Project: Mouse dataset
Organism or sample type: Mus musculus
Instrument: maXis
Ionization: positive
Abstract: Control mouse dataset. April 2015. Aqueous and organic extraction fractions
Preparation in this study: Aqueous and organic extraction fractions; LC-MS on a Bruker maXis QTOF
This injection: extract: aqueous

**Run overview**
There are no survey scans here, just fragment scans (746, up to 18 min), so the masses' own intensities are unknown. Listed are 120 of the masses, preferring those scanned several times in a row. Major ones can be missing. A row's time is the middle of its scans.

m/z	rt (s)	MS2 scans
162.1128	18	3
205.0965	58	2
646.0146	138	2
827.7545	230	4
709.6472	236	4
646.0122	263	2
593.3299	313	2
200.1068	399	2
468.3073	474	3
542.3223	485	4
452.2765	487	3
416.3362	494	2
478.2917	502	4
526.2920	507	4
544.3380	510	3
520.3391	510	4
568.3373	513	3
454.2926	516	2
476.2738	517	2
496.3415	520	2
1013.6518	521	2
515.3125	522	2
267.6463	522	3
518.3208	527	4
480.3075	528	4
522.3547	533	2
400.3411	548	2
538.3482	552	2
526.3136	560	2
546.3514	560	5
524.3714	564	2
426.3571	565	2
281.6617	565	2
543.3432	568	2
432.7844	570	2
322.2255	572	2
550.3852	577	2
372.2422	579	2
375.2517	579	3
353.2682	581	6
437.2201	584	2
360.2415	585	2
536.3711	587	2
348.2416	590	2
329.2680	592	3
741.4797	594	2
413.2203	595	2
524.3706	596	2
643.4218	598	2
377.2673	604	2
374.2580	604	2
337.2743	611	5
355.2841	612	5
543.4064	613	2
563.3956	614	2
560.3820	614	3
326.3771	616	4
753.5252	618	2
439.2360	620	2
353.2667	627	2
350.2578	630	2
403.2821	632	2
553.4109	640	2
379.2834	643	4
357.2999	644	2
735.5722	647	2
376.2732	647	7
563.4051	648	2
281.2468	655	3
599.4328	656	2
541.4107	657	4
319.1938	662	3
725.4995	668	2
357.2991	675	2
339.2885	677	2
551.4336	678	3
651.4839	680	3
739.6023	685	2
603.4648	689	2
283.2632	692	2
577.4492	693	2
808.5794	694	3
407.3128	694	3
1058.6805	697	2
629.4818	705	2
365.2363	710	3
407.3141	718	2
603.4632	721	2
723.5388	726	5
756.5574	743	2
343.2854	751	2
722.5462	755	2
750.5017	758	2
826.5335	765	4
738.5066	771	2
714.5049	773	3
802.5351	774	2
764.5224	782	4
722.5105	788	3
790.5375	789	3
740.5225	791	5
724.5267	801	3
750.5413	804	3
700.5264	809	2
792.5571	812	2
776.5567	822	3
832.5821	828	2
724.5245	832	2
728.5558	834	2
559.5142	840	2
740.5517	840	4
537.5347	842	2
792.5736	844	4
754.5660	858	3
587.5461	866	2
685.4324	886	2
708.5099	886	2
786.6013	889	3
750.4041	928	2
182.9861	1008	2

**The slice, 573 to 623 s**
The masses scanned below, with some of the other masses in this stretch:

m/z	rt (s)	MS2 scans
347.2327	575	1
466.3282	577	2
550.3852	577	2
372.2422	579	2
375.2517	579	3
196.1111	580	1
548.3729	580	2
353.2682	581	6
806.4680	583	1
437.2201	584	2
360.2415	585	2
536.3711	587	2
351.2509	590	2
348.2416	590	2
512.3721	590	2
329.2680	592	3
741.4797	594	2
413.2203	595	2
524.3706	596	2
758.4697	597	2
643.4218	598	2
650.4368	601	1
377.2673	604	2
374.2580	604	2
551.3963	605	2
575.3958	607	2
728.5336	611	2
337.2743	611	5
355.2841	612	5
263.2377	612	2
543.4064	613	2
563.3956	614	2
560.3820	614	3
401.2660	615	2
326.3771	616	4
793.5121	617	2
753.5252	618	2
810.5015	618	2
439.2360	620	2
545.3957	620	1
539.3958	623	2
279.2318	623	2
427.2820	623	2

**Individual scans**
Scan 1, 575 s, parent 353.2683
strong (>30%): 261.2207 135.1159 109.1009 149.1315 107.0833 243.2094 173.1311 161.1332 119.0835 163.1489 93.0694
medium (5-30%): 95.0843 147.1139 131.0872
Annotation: Ion C21H37O4+, likely [M+H]+ of C21H36O4; structure open. Estimated probability 0.91.
Peak formulas, by exact mass: 261.2207 C18H29O+ (C3H8O3 lost); 243.2094 C18H27+; 173.1311 C13H17+; 149.1315 C11H17+; 135.1159 C10H15+; 109.1009 C8H13+; 95.0843 C7H11+; 93.0694 C7H9+

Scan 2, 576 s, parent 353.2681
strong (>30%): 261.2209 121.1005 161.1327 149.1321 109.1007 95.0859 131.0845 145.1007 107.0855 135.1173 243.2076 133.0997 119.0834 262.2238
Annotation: Ion C21H37O4+, likely [M+H]+ of C21H36O4; structure open. Estimated probability 0.90.
Peak formulas, by exact mass: 261.2209 C18H29O+ (C3H8O3 lost); 161.1327 C12H17+ (C9H20O4 lost); 149.1321 C11H17+; 145.1007 C11H13+; 133.0997 C10H13+; 131.0845 C10H11+; 121.1005 C9H13+; 109.1007 C8H13+; 107.0855 C8H11+; 95.0859 C7H11+

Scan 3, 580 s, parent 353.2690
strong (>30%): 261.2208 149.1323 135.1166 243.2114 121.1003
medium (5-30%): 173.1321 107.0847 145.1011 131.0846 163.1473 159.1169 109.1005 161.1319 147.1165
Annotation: Probably MG 18:3, C21H36O4, as [M+H]+. Estimated probability 0.84.
Peak formulas, by exact mass: 261.2208 C18H29O+ (C3H8O3 lost); 173.1321 C13H17+; 163.1473 C12H19+ (C9H18O4 lost); 161.1319 C12H17+ (C9H20O4 lost); 159.1169 C12H15+; 149.1323 C11H17+; 147.1165 C11H15+; 145.1011 C11H13+; 135.1166 C10H15+; 131.0846 C10H11+; 121.1003 C9H13+; 109.1005 C8H13+; 107.0847 C8H11+

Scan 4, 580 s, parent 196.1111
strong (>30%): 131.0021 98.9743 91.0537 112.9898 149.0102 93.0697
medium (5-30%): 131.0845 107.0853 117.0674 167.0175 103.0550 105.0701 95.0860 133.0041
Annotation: Small ions: 107.0853 C8H11+, 105.0701 C8H9+, 95.0860 C7H11+, 93.0697 C7H9+, 91.0537 C7H7+.

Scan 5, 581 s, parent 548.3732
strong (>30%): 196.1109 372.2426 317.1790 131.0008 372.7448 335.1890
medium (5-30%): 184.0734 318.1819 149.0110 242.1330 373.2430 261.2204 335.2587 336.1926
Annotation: Best ion formula, uncertain: C28H55NO7P+. This scan alone may not settle the call.

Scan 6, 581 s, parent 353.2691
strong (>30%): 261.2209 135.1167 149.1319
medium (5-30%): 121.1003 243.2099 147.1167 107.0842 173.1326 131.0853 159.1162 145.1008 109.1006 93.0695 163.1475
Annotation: Probably MG 18:3, C21H36O4, as [M+H]+. Estimated probability 0.83.
Peak formulas, by exact mass: 261.2209 C18H29O+ (C3H8O3 lost); 243.2099 C18H27+; 173.1326 C13H17+; 163.1475 C12H19+ (C9H18O4 lost); 159.1162 C12H15+; 149.1319 C11H17+; 147.1167 C11H15+; 145.1008 C11H13+; 135.1167 C10H15+; 131.0853 C10H11+; 121.1003 C9H13+; 109.1006 C8H13+; 107.0842 C8H11+; 93.0695 C7H9+

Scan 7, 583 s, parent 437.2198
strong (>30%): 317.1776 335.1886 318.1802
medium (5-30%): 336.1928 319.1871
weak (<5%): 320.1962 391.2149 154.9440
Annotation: Ranked ion formulas (unconfirmed): C21H33N4O4S+ 0.12.

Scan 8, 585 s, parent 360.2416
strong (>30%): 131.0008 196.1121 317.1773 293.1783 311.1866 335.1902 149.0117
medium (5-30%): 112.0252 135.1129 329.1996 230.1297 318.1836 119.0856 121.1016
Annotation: Losses from the precursor: CH5N to 329.1996. Small ions: 119.0856 C9H11+.

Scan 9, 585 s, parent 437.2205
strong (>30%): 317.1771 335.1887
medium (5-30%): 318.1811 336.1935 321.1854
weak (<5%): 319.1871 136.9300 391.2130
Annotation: Ranked ion formulas (unconfirmed): C21H33N4O4S+ 0.10.

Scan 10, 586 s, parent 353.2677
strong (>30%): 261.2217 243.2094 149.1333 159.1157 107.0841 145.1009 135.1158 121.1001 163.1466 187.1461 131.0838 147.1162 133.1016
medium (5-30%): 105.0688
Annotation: Composition C21H37O4+; not identified further. Estimated probability 1.00.
Peak formulas, by exact mass: 243.2094 C18H27+; 187.1461 C14H19+; 163.1466 C12H19+ (C9H18O4 lost); 159.1157 C12H15+; 147.1162 C11H15+; 145.1009 C11H13+; 135.1158 C10H15+; 131.0838 C10H11+; 121.1001 C9H13+; 107.0841 C8H11+; 105.0688 C8H9+

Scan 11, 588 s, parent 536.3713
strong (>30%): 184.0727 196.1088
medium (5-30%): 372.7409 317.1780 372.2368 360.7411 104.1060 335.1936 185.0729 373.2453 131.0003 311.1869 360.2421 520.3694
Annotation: [M+H]+ of LPC 19:1, C27H54NO7P (rule-based lipid annotation). The chain is known only by its carbons and double bonds.
Peak formulas, by exact mass: 196.1088 C7H19NO3P+; 104.1060 C5H14NO+

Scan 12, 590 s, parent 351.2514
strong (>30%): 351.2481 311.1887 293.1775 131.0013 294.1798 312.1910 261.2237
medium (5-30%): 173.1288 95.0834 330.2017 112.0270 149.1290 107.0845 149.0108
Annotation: Composition C19H36NaO4+; not identified further. This ion alone may not settle the call. Some main peaks are unassigned, so the spectrum may be mixed.

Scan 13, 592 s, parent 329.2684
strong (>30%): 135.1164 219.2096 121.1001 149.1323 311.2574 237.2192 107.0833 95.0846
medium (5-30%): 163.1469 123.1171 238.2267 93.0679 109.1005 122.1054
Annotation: Ion C19H37O4+, likely [M+H]+ of C19H36O4; structure open. Estimated probability 0.95. Likely class: Glycerolipids.
Peak formulas, by exact mass: 311.2574 C19H35O3+ (H2O lost); 237.2192 C16H29O+ (C3H8O3 lost); 219.2096 C16H27+; 163.1469 C12H19+; 149.1323 C11H17+; 135.1164 C10H15+; 123.1171 C9H15+; 121.1001 C9H13+; 109.1005 C8H13+; 95.0846 C7H11+

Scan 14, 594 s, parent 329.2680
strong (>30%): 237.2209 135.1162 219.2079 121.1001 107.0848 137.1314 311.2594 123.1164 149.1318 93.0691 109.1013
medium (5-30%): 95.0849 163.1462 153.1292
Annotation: Ion C19H37O4+, likely [M+H]+ of C19H36O4; structure open. Estimated probability 0.95.
Peak formulas, by exact mass: 237.2209 C16H29O+ (C3H8O3 lost); 163.1462 C12H19+; 149.1318 C11H17+; 137.1314 C10H17+ (C9H20O4 lost); 135.1162 C10H15+; 123.1164 C9H15+; 121.1001 C9H13+; 109.1013 C8H13+; 107.0848 C8H11+; 95.0849 C7H11+; 93.0691 C7H9+

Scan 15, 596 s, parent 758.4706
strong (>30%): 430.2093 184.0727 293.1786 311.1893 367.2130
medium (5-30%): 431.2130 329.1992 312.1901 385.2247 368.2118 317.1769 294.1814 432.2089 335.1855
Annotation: Precursor ion composition C43H69NO8P+; no structure assigned.
Peak formulas, by exact mass: 367.2130 C23H29NO3+•; 317.1769 C22H23NO+•

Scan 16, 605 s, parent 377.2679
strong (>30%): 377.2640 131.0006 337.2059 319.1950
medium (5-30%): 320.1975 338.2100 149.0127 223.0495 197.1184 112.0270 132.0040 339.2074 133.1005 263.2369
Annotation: Best ion formula, uncertain: C23H37O4+. This scan alone may not settle the call. Some main peaks are unassigned, so the spectrum may be mixed.

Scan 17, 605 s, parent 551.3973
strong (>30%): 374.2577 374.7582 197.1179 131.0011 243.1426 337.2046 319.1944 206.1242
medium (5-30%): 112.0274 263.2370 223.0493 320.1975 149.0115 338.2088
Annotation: Not annotated.

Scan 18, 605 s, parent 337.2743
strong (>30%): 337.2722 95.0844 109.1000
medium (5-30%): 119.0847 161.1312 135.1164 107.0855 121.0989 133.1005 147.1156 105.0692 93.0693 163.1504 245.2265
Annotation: Probably MG 18:2, C21H38O4, as [M+H-H2O]+. This scan alone may not settle the call. Estimated probability 0.72.
Peak formulas, by exact mass: 337.2722 C21H37O3+ (precursor); 245.2265 C18H29+ (C3H8O3 lost); 161.1312 C12H17+ (C9H20O3 lost); 147.1156 C11H15+ (C10H22O3 lost); 135.1164 C10H15+; 133.1005 C10H13+; 119.0847 C9H11+; 109.1000 C8H13+; 107.0855 C8H11+; 105.0692 C8H9+; 95.0844 C7H11+; 93.0693 C7H9+

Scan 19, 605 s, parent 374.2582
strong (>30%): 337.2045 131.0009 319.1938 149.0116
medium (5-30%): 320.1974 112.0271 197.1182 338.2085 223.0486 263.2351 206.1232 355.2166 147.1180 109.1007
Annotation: Small ions: 109.1007 C8H13+.

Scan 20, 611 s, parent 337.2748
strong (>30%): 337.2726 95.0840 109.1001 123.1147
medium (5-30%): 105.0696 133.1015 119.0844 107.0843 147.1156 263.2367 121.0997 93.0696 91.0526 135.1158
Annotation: Tentatively the lipid MG 18:2 (C21H38O4, [M+H-H2O]+). Estimated probability 0.64.
Peak formulas, by exact mass: 337.2726 C21H37O3+ (precursor); 263.2367 C18H31O+ (C3H6O2 lost); 147.1156 C11H15+ (C10H22O3 lost); 135.1158 C10H15+; 133.1015 C10H13+; 121.0997 C9H13+; 119.0844 C9H11+; 109.1001 C8H13+; 107.0843 C8H11+; 105.0696 C8H9+; 95.0840 C7H11+; 93.0696 C7H9+

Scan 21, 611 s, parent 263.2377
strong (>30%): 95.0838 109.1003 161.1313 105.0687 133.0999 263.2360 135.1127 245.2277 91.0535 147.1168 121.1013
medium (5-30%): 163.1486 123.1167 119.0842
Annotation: Composition C18H31O+; not identified further. Possibly formed in the source. Estimated probability 1.00.
Peak formulas, by exact mass: 263.2360 C18H31O+ (precursor); 161.1313 C12H17+ (C6H14O lost); 147.1168 C11H15+ (C7H16O lost); 133.0999 C10H13+ (C8H18O lost); 123.1167 C9H15+ (C9H16O lost); 121.1013 C9H13+ (C9H18O lost); 119.0842 C9H11+ (C9H20O lost); 109.1003 C8H13+ (C10H18O lost); 105.0687 C8H9+ (C10H22O lost); 91.0535 C7H7+ (C11H24O lost)

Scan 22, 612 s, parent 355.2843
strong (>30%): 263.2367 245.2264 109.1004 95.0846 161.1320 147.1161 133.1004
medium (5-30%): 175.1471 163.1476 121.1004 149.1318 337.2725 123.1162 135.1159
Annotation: Elutes with scan 18, and together they fit one molecule, C21H38O4, as [M+H-H2O]+ there and [M+H]+ here. That would make the ion C21H39O4+.
Peak formulas, by exact mass: 337.2725 C21H37O3+ (H2O lost); 263.2367 C18H31O+ (C3H8O3 lost); 245.2264 C18H29+; 175.1471 C13H19+; 163.1476 C12H19+ (C9H20O4 lost); 161.1320 C12H17+; 149.1318 C11H17+; 147.1161 C11H15+; 135.1159 C10H15+; 133.1004 C10H13+; 123.1162 C9H15+; 121.1004 C9H13+; 109.1004 C8H13+; 95.0846 C7H11+

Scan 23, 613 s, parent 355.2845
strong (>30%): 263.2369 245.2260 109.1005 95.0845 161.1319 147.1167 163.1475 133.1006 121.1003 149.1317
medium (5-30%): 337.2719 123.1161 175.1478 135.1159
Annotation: Comes out with scan 18, and together they fit one molecule, C21H38O4, as [M+H-H2O]+ there and [M+H]+ here. So this ion is probably C21H39O4+.
Peak formulas, by exact mass: 337.2719 C21H37O3+ (H2O lost); 263.2369 C18H31O+ (C3H8O3 lost); 245.2260 C18H29+; 175.1478 C13H19+; 163.1475 C12H19+ (C9H20O4 lost); 161.1319 C12H17+; 149.1317 C11H17+; 147.1167 C11H15+; 135.1159 C10H15+; 133.1006 C10H13+; 123.1161 C9H15+; 121.1003 C9H13+; 109.1005 C8H13+; 95.0845 C7H11+

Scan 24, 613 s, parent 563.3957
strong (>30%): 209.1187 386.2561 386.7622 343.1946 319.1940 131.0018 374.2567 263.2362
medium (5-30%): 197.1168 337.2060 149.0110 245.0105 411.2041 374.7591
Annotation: Unassigned.

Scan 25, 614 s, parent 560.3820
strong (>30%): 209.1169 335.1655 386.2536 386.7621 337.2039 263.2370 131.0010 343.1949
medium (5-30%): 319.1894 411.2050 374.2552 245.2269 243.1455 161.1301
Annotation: No annotation.

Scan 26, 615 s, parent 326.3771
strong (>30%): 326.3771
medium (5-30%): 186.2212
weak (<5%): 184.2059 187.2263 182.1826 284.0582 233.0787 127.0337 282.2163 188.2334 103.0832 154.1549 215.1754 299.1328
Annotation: Tentatively Didecyl-dimethylammonium, CCCCCCCCCC[N+](C)(C)CCCCCCCCCC or a related isomer (C22H48N, [M]+). Estimated probability 0.58.
Peak formulas, by exact mass: 326.3771 C22H48N+ (precursor); 186.2212 C12H28N+ (C10H20 lost); 184.2059 C12H26N+ (C10H22 lost)

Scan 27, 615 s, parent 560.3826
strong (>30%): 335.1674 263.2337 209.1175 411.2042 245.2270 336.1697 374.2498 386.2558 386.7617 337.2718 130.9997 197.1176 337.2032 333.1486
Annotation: Not annotated.

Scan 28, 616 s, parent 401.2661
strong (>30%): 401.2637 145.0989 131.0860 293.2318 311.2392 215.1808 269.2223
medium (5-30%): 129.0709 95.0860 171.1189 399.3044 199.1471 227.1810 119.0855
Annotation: Best ion formula, uncertain: C25H37O4+. This scan alone may not settle the call.

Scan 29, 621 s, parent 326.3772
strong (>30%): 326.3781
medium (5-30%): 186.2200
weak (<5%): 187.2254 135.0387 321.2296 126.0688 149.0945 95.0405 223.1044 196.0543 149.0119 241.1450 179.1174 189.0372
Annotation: Tentatively Didecyl-dimethylammonium, CCCCCCCCCC[N+](C)(C)CCCCCCCCCC or a related isomer (C22H48N, [M]+).

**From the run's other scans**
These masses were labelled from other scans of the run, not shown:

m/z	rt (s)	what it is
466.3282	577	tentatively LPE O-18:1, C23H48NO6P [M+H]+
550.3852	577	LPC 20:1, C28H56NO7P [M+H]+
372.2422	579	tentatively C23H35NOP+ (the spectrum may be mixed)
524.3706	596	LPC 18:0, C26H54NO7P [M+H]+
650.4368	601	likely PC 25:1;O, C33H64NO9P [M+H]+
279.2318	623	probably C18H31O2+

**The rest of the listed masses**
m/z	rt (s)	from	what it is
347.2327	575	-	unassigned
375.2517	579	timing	probably [M+Na]+ of the molecule that gives 353.2682 (likely MG 18:3)
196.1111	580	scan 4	unassigned
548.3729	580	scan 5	tentatively C28H55NO7P+
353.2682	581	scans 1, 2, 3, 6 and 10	likely MG 18:3, C21H36O4 [M+H]+
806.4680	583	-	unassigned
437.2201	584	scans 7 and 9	unassigned
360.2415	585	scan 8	unassigned
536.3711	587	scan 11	LPC 19:1, C27H54NO7P [M+H]+
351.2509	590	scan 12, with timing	probably [M+Na]+ of the molecule that gives 329.2680 (C19H36O4)
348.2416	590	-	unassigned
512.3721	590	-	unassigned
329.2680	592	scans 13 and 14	probably C19H36O4 [M+H]+
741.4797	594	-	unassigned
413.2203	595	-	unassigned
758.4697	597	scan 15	C43H69NO8P+
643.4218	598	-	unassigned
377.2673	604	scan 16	tentatively C23H37O4+ (the spectrum may be mixed)
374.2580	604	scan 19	unassigned
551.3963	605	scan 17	unassigned
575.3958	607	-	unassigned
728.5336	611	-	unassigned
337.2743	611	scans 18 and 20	likely MG 18:2, C21H38O4 [M+H-H2O]+
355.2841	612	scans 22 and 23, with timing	probably [M+H]+ of the molecule that gives 337.2743 (likely MG 18:2)
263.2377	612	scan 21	C18H31O+
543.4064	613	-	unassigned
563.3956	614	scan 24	unassigned
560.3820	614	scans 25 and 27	unassigned
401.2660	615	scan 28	tentatively C25H37O4+
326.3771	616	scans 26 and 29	tentatively Didecyl-dimethylammonium or an isomer, C22H48N [M]+, usually a lab contaminant
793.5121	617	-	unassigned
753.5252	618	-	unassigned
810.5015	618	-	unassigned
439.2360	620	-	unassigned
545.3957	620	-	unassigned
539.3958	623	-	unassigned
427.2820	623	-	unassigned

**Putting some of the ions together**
- At 581 s, 2 masses probably come from one molecule, likely MG 18:3 (C21H36O4): 353.2682 [M+H]+ and 375.2517 [M+Na]+.
- At 592 s, 2 masses probably come from one molecule, C19H36O4: 329.2680 [M+H]+ and 351.2509 [M+Na]+.
- At 611 s, 2 masses probably come from one molecule, likely MG 18:2 (C21H38O4): 337.2743 [M+H-H2O]+ and 355.2841 [M+H]+.